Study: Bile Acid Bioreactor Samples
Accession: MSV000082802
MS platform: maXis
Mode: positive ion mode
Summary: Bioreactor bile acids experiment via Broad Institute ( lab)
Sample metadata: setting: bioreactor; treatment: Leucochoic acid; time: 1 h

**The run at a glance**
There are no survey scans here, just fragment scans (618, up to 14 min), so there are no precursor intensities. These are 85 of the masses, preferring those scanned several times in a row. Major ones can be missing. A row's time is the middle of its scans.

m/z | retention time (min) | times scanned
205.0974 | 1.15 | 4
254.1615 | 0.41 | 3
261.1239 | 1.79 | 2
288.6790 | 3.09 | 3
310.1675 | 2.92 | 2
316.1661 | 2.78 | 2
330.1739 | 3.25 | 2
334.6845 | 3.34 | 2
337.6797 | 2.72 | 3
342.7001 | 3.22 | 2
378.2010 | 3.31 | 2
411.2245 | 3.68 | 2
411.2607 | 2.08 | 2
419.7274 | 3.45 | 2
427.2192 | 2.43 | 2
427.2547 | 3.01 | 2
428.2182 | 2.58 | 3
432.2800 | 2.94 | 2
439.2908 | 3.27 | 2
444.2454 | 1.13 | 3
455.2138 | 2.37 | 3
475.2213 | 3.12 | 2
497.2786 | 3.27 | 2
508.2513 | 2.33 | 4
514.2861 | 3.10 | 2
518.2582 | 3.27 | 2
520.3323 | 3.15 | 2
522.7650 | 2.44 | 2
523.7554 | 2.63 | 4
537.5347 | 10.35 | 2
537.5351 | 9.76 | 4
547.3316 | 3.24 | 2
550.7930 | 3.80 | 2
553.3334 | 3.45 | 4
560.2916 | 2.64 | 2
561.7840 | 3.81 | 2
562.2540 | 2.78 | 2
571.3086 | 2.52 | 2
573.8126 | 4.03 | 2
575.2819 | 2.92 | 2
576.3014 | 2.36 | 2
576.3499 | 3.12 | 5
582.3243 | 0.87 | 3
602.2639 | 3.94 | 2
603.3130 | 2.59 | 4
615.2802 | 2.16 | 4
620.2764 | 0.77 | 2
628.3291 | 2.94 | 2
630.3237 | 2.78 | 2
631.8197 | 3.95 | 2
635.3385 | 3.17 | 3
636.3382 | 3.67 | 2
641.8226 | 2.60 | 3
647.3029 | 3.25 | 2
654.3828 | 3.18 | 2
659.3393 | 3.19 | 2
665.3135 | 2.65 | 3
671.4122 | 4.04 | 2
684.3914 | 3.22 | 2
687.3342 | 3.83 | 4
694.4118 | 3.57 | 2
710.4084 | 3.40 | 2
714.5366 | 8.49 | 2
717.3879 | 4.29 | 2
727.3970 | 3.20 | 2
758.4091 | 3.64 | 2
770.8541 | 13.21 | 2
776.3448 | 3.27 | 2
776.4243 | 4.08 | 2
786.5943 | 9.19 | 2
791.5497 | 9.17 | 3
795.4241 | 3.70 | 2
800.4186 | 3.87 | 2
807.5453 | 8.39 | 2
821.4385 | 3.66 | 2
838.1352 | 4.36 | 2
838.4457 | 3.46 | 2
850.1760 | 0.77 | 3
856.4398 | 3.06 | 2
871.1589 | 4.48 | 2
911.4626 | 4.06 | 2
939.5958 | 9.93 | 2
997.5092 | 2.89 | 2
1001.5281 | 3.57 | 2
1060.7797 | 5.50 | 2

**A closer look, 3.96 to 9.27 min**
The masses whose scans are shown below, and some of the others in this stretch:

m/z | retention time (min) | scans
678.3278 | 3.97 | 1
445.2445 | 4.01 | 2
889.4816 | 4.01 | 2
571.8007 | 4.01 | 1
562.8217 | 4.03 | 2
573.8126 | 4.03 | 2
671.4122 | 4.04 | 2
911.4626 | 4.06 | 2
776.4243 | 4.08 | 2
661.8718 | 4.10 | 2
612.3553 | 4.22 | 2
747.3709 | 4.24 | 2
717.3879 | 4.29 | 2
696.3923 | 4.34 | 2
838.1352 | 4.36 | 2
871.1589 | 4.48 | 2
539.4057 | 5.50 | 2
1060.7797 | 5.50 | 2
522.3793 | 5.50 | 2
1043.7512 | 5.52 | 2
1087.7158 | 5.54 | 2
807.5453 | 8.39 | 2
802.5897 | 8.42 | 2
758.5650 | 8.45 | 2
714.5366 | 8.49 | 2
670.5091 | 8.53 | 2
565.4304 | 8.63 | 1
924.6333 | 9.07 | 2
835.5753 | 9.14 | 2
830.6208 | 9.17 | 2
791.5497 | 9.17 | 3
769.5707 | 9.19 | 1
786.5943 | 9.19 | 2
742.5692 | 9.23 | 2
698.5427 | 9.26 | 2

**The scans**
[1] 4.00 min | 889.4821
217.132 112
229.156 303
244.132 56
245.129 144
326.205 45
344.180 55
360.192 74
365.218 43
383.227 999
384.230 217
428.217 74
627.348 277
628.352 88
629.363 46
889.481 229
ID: [M+H]+ of C46H64N8O10; a weak lead is CCC(C)C(NC(=O)C1CCCN1C(=O)CNC(=O)C1CCCN1C(=O)C(Cc1ccccc1)NC(=O)C1CCCN1C(=O)C(Cc1ccc(O)cc1)NC(=O)C(N)C(C)C)C(=O)O or something close to it. (p = 0.51). Likely class: Carboxylic acids and derivatives.
Peaks:
  217.132 C13H17N2O+
  889.481 precursor
Ranked candidates for C46H64N8O10 [M+H]+:
  CCC(C)C(NC(=O)C1CCCN1C(=O)CNC(=O)C1CCCN1C(=O)C(Cc1ccccc1)NC(=O)C1CCCN1C(=O)C(Cc1ccc(O)cc1)NC(=O)C(N)C(C)C)C(=O)O, p=0.38
  other, p=0.62

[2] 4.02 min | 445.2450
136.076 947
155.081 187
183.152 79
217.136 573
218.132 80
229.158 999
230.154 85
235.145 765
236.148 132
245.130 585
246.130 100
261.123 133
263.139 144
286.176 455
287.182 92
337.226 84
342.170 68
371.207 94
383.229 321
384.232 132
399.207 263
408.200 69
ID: Formula candidates: C23H33N4O5+ 0.11. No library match.

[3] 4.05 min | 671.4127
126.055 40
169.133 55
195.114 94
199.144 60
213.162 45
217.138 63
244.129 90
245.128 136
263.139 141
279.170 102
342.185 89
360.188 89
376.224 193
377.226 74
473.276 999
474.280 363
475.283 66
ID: [M+H]+ of C35H54N6O7; a weak lead is CC(C)CC(NC(=O)C(Cc1ccccc1)NC(=O)C1CCCN1C(=O)C1CCCN1C(=O)C(NC(=O)C(N)C(C)C)C(C)C)C(=O)O or something close to it. (p = 0.56). Likely class: Polypeptides.
Peaks:
  126.055 C6H8NO2+
  169.133 C9H17N2O+
  195.114 C10H15N2O2+
  199.144 C10H19N2O2+
  213.162 C16H21+
  244.129 C10H18N3O4+
  245.128 C14H17N2O2+
  263.139 C14H19N2O3+
  279.170 C15H23N2O3+

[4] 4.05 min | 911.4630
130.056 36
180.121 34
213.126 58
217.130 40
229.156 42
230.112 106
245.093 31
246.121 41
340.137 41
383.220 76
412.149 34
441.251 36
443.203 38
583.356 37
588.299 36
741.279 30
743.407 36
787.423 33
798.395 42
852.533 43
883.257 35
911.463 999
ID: Appears at about the same time as scan 1, and the two masses fit one molecule, C46H64N8O10, as [M+H]+ there and [M+Na]+ here. [M+Na]+ of C46H64N8O10; a weak lead is CCC(C)C(NC(=O)C1CCCN1C(=O)CNC(=O)C1CCCN1C(=O)C(Cc1ccccc1)NC(=O)C1CCCN1C(=O)C(Cc1ccc(O)cc1)NC(=O)C(N)C(C)C)C(=O)O or something close to it. (p = 0.51). Likely class: Carboxylic acids and derivatives. Another ion of the same compound would help confirm this.
Peaks:
  741.279 C36H42N6NaO10+
  911.463 precursor

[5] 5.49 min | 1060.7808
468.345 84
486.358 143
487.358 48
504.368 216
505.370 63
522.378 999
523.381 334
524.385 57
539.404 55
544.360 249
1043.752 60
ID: The ion is C60H106N3O12+. Another ion of the same compound would help confirm this. Much of the strong signal is not assigned to this ion.

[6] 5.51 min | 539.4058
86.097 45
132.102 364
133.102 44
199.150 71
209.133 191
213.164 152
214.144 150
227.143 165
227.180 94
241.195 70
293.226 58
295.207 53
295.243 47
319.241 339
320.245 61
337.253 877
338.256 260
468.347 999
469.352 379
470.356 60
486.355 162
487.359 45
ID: [M+NH4]+ of C30H51NO6; probably Leucocholic acid, CC(C)CC(NC(=O)CCC(C)C1CCC2C3C(O)CC4CC(O)CCC4(C)C3CC(O)C12C)C(=O)O or a near isomer. (p = 0.83). Likely class: Steroids and steroid derivatives.
Peaks:
  86.097 C5H12N+
  132.102 C6H14NO2+
  133.102 C10H13+
  199.150 C15H19+
  209.133 C16H17+
  213.164 C16H21+
  214.144 C11H20NO3+
  227.143 C16H19O+
  227.180 C17H23+
  241.195 C18H25+
  293.226 C22H29+
  295.207 C21H27O+
  295.243 C22H31+
  319.241 C19H31N2O2+
  468.347 C30H46NO3+
  486.355 C30H48NO4+

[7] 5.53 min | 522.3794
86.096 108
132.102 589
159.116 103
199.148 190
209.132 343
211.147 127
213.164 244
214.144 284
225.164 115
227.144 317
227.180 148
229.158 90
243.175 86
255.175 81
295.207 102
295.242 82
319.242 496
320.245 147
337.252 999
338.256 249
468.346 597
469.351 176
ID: Appears at about the same time as scan 6, and together they fit one molecule, C30H51NO6, as [M+NH4]+ there and [M+H]+ here. That would make the ion C30H52NO6+.
Peaks:
  86.096 C5H12N+
  132.102 C6H14NO2+
  159.116 C12H15+
  199.148 C15H19+
  209.132 C16H17+
  211.147 C16H19+
  213.164 C16H21+
  214.144 C11H20NO3+
  225.164 C17H21+
  227.144 C16H19O+
  227.180 C17H23+
  229.158 C16H21O+
  243.175 C17H23O+
  255.175 C18H23O+
  468.346 C30H46NO3+

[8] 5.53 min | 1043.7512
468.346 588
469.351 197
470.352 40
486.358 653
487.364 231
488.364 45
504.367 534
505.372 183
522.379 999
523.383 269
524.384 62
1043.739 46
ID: Comes out with scan 6, and the two masses fit one molecule, C30H51NO6, as [M+NH4]+ there and [2M+H]+ here. So this ion is probably C60H103N2O12+.
Peaks:
  468.346 C30H46NO3+
  486.358 C30H48NO4+
  1043.739 precursor

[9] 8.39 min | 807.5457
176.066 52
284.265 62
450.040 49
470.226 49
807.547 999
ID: The ion is C40H80NaO14+. Another ion of the same compound would help confirm this.

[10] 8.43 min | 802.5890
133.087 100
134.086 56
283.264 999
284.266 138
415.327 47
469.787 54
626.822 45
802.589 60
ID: [M+NH4]+ of C40H80O14; probably CCCCCCCCCCCCCCCC(=O)OCCOCCOCCOCCOCCOCCOCCOCCOCCOCCOCCOCCO or a near isomer. (p = 0.70). Likely class: Fatty Acyls.
Peaks:
  133.087 C6H13O3+
  283.264 C18H35O2+
  802.589 precursor

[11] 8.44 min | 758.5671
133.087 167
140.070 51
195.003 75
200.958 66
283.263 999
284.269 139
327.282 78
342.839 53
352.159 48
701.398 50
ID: [M+NH4]+ of C38H76O13; a weak lead is CCCCCCCCCCCCCCCC(=O)OCCOCCOCCOCCOCCOCCOCCOCCOCCOCCOCCO or something close to it. (p = 0.69).
Peaks:
  133.087 C6H13O3+
  283.263 C18H35O2+
  352.159 C14H26NO9+

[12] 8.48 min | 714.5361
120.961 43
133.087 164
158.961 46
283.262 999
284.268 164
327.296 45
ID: [M+NH4]+ of C36H72O12; probably CCCCCCCCCCCCCCCC(=O)OCCOCCOCCOCCOCCOCCOCCOCCOCCOCCO or a near isomer. (p = 0.72). Likely class: Fatty Acyls.
Peaks:
  133.087 C6H13O3+
  283.262 C18H35O2+

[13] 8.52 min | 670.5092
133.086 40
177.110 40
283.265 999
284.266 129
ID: [M+NH4]+ of C34H68O11; a weak lead is CCCCCCCCCCCCCCCC(=O)OCCOCCOCCOCCOCCOCCOCCOCCOCCO or something close to it. (p = 0.69). Likely class: Fatty Acyls.
Peaks:
  133.086 C6H13O3+
  177.110 C8H17O4+
  283.265 C18H35O2+

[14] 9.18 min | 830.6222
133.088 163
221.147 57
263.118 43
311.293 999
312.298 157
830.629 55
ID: Ion formula probably C42H88NO14+. Another ion of the same compound would help confirm this. (p = 0.52).
Peaks:
  311.293 C20H39O2+
  830.629 precursor

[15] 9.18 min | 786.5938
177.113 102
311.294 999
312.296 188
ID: [M+NH4]+ of C40H80O13; a weak lead is CCCCCCCCCCCCCCCCCC(=O)OCCOCCOCCOCCOCCOCCOCCOCCOCCOCCOCCO or something close to it. (p = 0.66). Likely class: Fatty Acyls.
Peaks:
  177.113 C8H17O4+
  311.294 C20H39O2+

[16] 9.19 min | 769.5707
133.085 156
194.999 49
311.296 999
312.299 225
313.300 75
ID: Appears at about the same time as scan 15, and together they fit one molecule, C40H80O13, as [M+NH4]+ there and [M+H]+ here. [M+H]+ of C40H80O13; a weak lead is CCCCCCCCCCCCCCCCCC(=O)OCCOCCOCCOCCOCCOCCOCCOCCOCCOCCOCCO or something close to it. (p = 0.64).
Peaks:
  133.085 C6H13O3+
  311.296 C20H39O2+

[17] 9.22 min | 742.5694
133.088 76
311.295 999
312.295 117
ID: [M+NH4]+ of C38H76O12; a weak lead is CCCCCCCCCCCCCCCCCC(=O)OCCOCCOCCOCCOCCOCCOCCOCCOCCOCCO or something close to it. (p = 0.69). Likely class: Fatty Acyls.
Peaks:
  311.295 C20H39O2+

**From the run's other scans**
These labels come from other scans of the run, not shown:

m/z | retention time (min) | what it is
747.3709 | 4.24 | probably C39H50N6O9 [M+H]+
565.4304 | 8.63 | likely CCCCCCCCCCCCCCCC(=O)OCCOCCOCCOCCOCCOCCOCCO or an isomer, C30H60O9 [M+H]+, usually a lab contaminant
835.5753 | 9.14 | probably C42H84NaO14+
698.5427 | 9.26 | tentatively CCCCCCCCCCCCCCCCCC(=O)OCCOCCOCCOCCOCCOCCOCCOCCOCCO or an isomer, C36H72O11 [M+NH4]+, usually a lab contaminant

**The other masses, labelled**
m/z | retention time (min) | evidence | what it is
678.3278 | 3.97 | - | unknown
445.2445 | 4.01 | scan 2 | unknown
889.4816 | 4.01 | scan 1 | tentatively CCC(C)C(NC(=O)C1CCCN1C(=O)CNC(=O)C1CCCN1C(=O)C(Cc1ccccc1)NC(=O)C1CCCN1C(=O)C(Cc1ccc(O)cc1)NC(=O)C(N)C(C)C)C(=O)O or an isomer, C46H64N8O10 [M+H]+
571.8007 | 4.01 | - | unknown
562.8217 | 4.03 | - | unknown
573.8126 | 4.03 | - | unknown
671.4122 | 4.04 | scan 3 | tentatively CC(C)CC(NC(=O)C(Cc1ccccc1)NC(=O)C1CCCN1C(=O)C1CCCN1C(=O)C(NC(=O)C(N)C(C)C)C(C)C)C(=O)O or an isomer, C35H54N6O7 [M+H]+
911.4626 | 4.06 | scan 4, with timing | probably [M+Na]+ of the molecule that gives 889.4816 (C46H64N8O10)
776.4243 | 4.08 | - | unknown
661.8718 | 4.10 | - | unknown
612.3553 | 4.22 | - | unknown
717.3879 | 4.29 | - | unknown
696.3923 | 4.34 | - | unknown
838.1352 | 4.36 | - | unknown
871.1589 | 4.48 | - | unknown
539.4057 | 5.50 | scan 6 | likely Leucocholic acid or an isomer, C30H51NO6 [M+NH4]+
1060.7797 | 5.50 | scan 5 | probably C60H106N3O12+ (the spectrum may be mixed)
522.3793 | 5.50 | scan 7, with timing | probably [M+H]+ of the molecule that gives 539.4057 (likely Leucocholic acid or an isomer)
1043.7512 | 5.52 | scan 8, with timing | probably [2M+H]+ of the molecule that gives 539.4057 (likely Leucocholic acid or an isomer)
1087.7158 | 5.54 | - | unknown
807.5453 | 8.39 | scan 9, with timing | probably [M+Na]+ of the molecule that gives 802.5897 (C40H80O14), usually a lab contaminant
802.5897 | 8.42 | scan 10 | likely CCCCCCCCCCCCCCCC(=O)OCCOCCOCCOCCOCCOCCOCCOCCOCCOCCOCCOCCO or an isomer, C40H80O14 [M+NH4]+, usually a lab contaminant
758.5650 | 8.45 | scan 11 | tentatively CCCCCCCCCCCCCCCC(=O)OCCOCCOCCOCCOCCOCCOCCOCCOCCOCCOCCO or an isomer, C38H76O13 [M+NH4]+, usually a lab contaminant
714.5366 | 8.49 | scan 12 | likely CCCCCCCCCCCCCCCC(=O)OCCOCCOCCOCCOCCOCCOCCOCCOCCOCCO or an isomer, C36H72O12 [M+NH4]+, usually a lab contaminant
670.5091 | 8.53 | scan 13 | tentatively CCCCCCCCCCCCCCCC(=O)OCCOCCOCCOCCOCCOCCOCCOCCOCCO or an isomer, C34H68O11 [M+NH4]+, usually a lab contaminant
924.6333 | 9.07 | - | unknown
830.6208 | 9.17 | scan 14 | tentatively C42H88NO14+
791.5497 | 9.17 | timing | probably [M+Na]+ of the molecule that gives 769.5707 (C40H80O13), usually a lab contaminant
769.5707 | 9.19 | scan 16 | tentatively CCCCCCCCCCCCCCCCCC(=O)OCCOCCOCCOCCOCCOCCOCCOCCOCCOCCOCCO or an isomer, C40H80O13 [M+H]+, usually a lab contaminant
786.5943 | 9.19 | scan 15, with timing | probably [M+NH4]+ of the molecule that gives 769.5707 (C40H80O13), usually a lab contaminant
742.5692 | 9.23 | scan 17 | tentatively CCCCCCCCCCCCCCCCCC(=O)OCCOCCOCCOCCOCCOCCOCCOCCOCCOCCO or an isomer, C38H76O12 [M+NH4]+, usually a lab contaminant

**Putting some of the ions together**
- At 4.01 min, 2 masses probably come from one molecule, tentatively CCC(C)C(NC(=O)C1CCCN1C(=O)CNC(=O)C1CCCN1C(=O)C(Cc1ccccc1)NC(=O)C1CCCN1C(=O)C(Cc1ccc(O)cc1)NC(=O)C(N)C(C)C)C(=O)O or an isomer (C46H64N8O10): 889.4816 [M+H]+ and 911.4626 [M+Na]+.
- At 5.50 min, 3 masses probably come from one molecule, likely Leucocholic acid or an isomer (C30H51NO6): 539.4057 [M+NH4]+, 522.3793 [M+H]+ and 1043.7512 [2M+H]+.
- At 8.42 min, 2 masses probably come from one molecule, likely CCCCCCCCCCCCCCCC(=O)OCCOCCOCCOCCOCCOCCOCCOCCOCCOCCOCCOCCO or an isomer (C40H80O14), usually a lab contaminant: 802.5897 [M+NH4]+ and 807.5453 [M+Na]+.
- At 9.19 min, 3 masses probably come from one molecule, tentatively CCCCCCCCCCCCCCCCCC(=O)OCCOCCOCCOCCOCCOCCOCCOCCOCCOCCOCCO or an isomer (C40H80O13), usually a lab contaminant: 769.5707 [M+H]+, 791.5497 [M+Na]+ and 786.5943 [M+NH4]+.